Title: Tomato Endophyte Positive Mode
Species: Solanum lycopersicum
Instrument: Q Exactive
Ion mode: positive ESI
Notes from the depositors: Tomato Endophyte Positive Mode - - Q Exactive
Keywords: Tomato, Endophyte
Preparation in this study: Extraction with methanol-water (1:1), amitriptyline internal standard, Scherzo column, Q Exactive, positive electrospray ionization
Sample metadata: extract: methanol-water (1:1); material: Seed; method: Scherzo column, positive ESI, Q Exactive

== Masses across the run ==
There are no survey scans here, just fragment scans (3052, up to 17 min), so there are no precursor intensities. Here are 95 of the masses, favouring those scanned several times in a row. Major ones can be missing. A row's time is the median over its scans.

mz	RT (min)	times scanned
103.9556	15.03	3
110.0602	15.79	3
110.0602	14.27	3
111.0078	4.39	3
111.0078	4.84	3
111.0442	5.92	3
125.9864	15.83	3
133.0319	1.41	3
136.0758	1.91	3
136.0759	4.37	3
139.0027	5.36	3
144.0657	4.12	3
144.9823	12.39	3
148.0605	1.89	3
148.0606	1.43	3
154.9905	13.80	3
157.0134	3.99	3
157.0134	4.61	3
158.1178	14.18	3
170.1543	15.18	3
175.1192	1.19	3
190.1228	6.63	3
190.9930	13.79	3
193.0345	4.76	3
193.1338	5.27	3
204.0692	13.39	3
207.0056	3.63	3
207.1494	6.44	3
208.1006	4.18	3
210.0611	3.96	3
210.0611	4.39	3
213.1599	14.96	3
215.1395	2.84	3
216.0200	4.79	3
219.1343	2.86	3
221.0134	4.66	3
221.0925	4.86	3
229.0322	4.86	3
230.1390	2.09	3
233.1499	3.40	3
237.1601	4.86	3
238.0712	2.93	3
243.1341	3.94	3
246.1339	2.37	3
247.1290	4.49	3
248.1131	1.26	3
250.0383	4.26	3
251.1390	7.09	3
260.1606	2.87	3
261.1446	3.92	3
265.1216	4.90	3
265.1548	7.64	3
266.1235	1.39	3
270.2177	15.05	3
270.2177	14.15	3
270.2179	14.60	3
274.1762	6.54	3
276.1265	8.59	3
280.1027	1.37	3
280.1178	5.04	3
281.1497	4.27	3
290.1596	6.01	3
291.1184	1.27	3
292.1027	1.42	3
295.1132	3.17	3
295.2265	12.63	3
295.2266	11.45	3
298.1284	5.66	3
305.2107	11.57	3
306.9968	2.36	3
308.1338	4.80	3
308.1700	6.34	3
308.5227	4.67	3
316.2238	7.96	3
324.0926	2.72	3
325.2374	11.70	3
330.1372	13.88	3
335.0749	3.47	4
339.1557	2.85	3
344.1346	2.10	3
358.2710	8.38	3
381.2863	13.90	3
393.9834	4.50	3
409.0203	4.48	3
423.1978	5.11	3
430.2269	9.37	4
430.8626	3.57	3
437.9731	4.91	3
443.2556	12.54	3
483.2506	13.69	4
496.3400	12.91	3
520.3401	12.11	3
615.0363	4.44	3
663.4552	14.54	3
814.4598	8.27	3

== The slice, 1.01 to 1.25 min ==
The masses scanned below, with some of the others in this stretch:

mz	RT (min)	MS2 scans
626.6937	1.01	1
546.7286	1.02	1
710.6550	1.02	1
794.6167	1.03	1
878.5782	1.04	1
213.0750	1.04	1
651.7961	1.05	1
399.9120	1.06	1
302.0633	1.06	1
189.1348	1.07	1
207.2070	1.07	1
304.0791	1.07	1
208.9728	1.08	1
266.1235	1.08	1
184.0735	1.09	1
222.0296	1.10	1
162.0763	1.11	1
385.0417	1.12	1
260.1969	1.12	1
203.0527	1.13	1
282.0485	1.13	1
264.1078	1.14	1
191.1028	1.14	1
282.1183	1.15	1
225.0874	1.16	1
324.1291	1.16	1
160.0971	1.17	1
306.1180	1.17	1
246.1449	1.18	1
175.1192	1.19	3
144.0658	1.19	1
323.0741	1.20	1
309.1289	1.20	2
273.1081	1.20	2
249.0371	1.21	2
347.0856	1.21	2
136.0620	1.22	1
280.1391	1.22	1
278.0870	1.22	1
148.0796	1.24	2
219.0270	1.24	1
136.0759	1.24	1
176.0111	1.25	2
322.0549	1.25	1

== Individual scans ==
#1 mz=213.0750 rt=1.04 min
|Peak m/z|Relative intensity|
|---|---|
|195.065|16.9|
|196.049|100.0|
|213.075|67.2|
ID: Neutral losses: NH3 to 196.049, H2O to 195.065. Likely Arginine, NC(N)=NCCCC(N)C(=O)O (C6H14N4O2, [M+K]+). This ion alone may not settle the call.

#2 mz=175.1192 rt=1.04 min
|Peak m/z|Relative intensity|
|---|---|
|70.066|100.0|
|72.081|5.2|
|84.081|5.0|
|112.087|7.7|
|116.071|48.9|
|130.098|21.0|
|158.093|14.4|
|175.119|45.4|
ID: Neutral losses: NH3 to 158.093, CH3NO to 130.098. Likely Arginine, NC(N)=NCCCC(N)C(=O)O (C6H14N4O2, [M+H]+).
Structure candidates for C6H14N4O2 [M+H]+, most likely first: Arginine, NC(N)=NCCCC(N)C(=O)O: 0.84; none of these: 0.16

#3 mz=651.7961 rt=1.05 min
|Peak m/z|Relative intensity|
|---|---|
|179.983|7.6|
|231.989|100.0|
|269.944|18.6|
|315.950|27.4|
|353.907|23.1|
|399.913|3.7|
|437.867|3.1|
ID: Reads as inorganic or metal-containing ion.

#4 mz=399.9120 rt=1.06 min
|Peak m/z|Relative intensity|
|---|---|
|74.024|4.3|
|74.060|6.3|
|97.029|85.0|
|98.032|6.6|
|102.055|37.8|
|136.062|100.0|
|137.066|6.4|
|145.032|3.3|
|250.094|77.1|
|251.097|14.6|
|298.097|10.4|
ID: Low-mass fragments fit 136.062 C5H6N5+, 102.055 C4H8NO2+, 97.029 C5H5O2+, 74.060 C3H8NO+. Commonly read as 136.062 (protonated adenine), though other structures fit.

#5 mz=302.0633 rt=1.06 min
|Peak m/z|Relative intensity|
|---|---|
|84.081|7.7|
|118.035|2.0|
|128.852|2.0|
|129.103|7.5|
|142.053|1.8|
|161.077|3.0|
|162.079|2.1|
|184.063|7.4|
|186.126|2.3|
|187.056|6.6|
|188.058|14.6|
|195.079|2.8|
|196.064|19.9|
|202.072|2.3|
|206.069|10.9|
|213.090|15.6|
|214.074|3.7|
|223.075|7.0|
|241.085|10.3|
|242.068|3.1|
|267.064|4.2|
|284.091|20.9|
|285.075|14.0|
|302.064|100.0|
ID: Ion formula probably C10H17KNO7+. This ion alone may not settle the call.

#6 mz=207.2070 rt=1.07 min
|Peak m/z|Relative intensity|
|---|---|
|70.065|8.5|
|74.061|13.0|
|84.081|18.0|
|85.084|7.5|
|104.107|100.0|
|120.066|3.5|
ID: Ion formula probably C10H27N2O2+.

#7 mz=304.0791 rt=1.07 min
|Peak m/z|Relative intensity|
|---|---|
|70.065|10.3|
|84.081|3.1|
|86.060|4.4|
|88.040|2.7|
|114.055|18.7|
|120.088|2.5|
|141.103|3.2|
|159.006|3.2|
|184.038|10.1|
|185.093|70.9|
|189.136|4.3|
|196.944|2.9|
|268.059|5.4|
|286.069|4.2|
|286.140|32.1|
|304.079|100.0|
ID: Composition C10H19KNO7+; not identified further. This ion alone may not settle the call.

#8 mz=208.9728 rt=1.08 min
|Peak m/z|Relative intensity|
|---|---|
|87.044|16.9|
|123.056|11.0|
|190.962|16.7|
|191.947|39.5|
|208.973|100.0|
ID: Reads as inorganic or metal-containing ion. A better scan would help confirm this.

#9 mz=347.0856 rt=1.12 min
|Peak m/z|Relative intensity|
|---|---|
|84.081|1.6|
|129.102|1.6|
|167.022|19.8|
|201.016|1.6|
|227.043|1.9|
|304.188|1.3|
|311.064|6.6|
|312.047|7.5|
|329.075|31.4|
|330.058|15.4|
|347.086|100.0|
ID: Neutral losses: NH3 to 330.058, H2O to 329.075, 2 H2O to 311.064, C6H12O6 to 167.022. Tentatively NC(=O)CCC(NCC(=O)C(O)C(O)C(O)CO)C(=O)O or a related isomer (C11H20N2O8, [M+K]+). This ion alone may not settle the call.

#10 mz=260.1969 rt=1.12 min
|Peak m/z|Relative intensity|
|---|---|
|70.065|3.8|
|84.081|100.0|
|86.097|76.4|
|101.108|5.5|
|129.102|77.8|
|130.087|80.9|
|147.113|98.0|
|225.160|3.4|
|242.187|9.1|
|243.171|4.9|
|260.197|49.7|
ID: Ion C12H26N3O3+, likely [M+H]+ of C12H25N3O3; structure open.
Structure candidates for C12H25N3O3 [M+H]+, most likely first: isoleucyl-lysine, CCC(C)C(N)C(=O)NC(CCCCN)C(=O)O: 0.20; leucyllysine, CC(C)CC(N)C(=O)NC(CCCCN)C(=O)O: 0.12; none of these: 0.68

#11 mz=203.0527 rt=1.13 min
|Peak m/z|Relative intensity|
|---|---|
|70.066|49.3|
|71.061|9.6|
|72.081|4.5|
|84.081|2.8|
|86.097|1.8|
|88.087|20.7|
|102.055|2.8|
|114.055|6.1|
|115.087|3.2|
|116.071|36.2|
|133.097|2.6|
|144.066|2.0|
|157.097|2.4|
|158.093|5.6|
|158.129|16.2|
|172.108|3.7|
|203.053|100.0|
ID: Low-mass fragments fit 71.061 C3H7N2+.

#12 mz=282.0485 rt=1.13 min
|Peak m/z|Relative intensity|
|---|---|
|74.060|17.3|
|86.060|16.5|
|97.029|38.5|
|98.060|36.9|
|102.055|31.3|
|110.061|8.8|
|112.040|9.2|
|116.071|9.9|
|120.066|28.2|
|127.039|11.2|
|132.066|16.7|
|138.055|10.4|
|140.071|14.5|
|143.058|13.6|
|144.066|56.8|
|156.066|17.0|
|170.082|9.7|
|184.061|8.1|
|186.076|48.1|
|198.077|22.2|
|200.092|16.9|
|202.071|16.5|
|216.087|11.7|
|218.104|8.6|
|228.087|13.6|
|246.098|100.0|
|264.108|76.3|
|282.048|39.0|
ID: Low-mass fragments fit 144.066 C6H10NO3+, 120.066 C4H10NO3+, 102.055 C4H8NO2+, 98.060 C5H8NO+, 97.029 C5H5O2+.

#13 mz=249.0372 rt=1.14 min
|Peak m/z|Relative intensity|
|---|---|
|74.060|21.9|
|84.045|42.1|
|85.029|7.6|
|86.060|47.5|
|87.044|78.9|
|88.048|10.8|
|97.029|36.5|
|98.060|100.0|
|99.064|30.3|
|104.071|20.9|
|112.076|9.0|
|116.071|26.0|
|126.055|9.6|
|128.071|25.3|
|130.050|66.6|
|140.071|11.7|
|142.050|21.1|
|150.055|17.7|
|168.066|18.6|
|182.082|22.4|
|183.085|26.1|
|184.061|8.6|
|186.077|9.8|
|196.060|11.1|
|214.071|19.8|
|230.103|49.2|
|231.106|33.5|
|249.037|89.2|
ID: Ion formula probably C10H10NaO6+. This ion alone may not settle the call. Much of the strong signal is not assigned to this ion.

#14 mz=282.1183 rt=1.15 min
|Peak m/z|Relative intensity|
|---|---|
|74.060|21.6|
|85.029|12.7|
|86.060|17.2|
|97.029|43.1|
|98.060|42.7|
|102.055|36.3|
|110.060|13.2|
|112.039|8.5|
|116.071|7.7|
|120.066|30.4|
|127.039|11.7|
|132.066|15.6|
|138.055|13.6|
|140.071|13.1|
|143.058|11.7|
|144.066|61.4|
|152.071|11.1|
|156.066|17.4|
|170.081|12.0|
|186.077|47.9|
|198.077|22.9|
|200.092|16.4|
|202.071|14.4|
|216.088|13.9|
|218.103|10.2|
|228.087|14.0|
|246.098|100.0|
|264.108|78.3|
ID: Ion C10H20NO8+, likely [M+H]+ of C10H19NO8; structure open.
Structure candidates for C10H19NO8 [M+H]+, most likely first: CC(O)C(NCC1(O)OCC(O)C(O)C1O)C(=O)O: 0.09; CC(O)C(NCC(=O)C(O)C(O)C(O)CO)C(=O)O: 0.06; CC(O)C(NC(C=O)C(O)C(O)C(O)CO)C(=O)O (in silico): 0.06; N-(1-Deoxy-1-fructosyl)threonine, CC(O)C(NCC1(O)OC(CO)C(O)C1O)C(=O)O: 0.04; none of these: 0.75

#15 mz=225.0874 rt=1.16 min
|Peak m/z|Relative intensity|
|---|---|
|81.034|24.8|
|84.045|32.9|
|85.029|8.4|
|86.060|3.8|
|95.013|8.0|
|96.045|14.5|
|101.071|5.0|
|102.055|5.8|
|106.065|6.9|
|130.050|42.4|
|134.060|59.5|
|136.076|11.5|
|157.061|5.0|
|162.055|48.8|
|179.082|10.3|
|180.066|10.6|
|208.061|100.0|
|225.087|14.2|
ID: Composition C10H13N2O4+; not identified further.

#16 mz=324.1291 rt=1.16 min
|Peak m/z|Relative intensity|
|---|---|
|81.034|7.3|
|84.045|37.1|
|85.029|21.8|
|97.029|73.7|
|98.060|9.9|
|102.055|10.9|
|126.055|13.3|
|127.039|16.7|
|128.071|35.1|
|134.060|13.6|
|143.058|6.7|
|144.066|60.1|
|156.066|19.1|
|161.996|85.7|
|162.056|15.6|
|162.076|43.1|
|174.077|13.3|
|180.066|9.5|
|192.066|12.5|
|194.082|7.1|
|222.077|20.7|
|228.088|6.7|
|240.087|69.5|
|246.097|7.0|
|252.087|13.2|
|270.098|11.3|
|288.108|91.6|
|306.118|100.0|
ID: Neutral losses: H2O to 306.118, 2 H2O to 288.108, C6H10O5 to 162.076, C6H12O6 to 144.066. Ion C12H22NO9+, likely [M+H]+ of C12H21NO9; structure open.

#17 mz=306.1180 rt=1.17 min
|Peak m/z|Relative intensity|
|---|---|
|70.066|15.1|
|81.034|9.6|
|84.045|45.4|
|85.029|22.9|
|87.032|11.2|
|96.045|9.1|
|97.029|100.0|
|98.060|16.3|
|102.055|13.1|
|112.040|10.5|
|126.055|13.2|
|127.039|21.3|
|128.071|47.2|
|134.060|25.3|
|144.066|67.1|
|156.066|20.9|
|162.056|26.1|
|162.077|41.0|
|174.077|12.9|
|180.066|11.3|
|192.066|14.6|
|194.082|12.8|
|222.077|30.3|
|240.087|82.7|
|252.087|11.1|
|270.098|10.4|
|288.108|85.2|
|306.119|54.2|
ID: Elutes with scan 16, and together they fit one molecule, C12H21NO9, as [M+H]+ there and [M+H-H2O]+ here. That would make the ion C12H20NO8+.

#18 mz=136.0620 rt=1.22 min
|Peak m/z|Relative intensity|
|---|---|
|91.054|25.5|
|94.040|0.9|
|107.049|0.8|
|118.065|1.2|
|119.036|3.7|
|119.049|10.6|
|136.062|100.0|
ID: Neutral losses: NH3 to 119.036. Composition C5H6N5+; not identified further.

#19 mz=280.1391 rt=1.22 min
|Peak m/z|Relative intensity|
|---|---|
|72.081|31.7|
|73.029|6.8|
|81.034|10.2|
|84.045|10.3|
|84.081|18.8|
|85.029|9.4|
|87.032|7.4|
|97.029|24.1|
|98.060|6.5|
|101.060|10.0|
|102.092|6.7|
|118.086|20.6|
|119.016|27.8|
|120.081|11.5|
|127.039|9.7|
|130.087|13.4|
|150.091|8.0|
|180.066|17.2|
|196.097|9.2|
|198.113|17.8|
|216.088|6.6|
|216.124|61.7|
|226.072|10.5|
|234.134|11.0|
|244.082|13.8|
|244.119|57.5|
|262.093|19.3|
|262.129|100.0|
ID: Ion C11H22NO7+, likely [M+H]+ of C11H21NO7; structure open.
Structure candidates for C11H21NO7 [M+H]+, most likely first: N-(1-Deoxy-1-fructosyl)valine, CC(C)C(NCC1(O)OC(CO)C(O)C1O)C(=O)O: 0.15; CC(C)C(NCC(=O)C(O)C(O)C(O)CO)C(=O)O: 0.08; N-(1-deoxy-fructopyranos-1-yl)-valine betaine, CC(C)C(NCC1(O)OCC(O)C(O)C1O)C(=O)O: 0.07; none of these: 0.70

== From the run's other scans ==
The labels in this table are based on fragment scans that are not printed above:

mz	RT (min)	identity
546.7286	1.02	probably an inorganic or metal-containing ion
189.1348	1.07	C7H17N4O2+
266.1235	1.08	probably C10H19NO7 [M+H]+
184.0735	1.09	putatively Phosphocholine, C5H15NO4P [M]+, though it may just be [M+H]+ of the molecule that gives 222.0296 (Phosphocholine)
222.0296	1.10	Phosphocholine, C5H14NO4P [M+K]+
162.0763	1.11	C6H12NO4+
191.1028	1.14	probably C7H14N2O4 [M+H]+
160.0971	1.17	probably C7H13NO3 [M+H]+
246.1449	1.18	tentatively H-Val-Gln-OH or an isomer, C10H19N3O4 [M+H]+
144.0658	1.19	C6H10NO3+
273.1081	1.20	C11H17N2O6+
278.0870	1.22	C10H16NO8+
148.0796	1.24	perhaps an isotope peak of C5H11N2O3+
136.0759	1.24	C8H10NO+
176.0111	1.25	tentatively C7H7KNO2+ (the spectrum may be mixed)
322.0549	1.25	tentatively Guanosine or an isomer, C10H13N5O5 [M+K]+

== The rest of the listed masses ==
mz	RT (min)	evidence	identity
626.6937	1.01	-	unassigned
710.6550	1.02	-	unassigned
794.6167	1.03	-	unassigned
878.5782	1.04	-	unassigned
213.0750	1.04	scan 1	likely Arginine, C6H14N4O2 [M+K]+
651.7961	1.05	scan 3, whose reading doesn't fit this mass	unassigned
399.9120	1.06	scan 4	unassigned
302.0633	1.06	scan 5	tentatively C10H17KNO7+
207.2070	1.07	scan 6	tentatively C10H27N2O2+
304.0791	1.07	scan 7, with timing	probably [M+K]+ of the molecule that gives 266.1235 (C10H19NO7)
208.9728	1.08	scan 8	probably an inorganic or metal-containing ion
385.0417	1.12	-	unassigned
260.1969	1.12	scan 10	probably C12H25N3O3 [M+H]+
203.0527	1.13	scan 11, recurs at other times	unassigned (perhaps background, or a peak's tail)
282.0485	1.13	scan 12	unassigned
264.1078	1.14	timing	probably [M+H-H2O]+ of the molecule that gives 282.1183 (C10H19NO8)
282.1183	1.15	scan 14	probably C10H19NO8 [M+H]+
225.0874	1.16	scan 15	C10H13N2O4+
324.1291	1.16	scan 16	probably C12H21NO9 [M+H]+
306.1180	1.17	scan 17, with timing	probably [M+H-H2O]+ of the molecule that gives 324.1291 (C12H21NO9)
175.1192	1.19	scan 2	likely Arginine, C6H14N4O2 [M+H]+
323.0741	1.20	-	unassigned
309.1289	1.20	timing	probably [M+H]+ of the molecule that gives 347.0856 (tentatively NC(=O)CCC(NCC(=O)C(O)C(O)C(O)CO)C(=O)O or an isomer)
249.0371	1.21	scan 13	tentatively C10H10NaO6+ (the spectrum may be mixed)
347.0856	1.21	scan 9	tentatively NC(=O)CCC(NCC(=O)C(O)C(O)C(O)CO)C(=O)O or an isomer, C11H20N2O8 [M+K]+
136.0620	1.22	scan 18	probably C5H6N5+
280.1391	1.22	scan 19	probably C11H21NO7 [M+H]+
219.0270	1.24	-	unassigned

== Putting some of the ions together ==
- At 1.08 min, 2 masses probably come from one molecule, C10H19NO7: 266.1235 [M+H]+ and 304.0791 [M+K]+.
- At 1.15 min, 2 masses probably come from one molecule, C10H19NO8: 282.1183 [M+H]+ and 264.1078 [M+H-H2O]+.
- At 1.16 min, 2 masses probably come from one molecule, C12H21NO9: 324.1291 [M+H]+ and 306.1180 [M+H-H2O]+.
- At 1.21 min, 2 masses probably come from one molecule, tentatively NC(=O)CCC(NCC(=O)C(O)C(O)C(O)CO)C(=O)O or an isomer (C11H20N2O8): 347.0856 [M+K]+ and 309.1289 [M+H]+.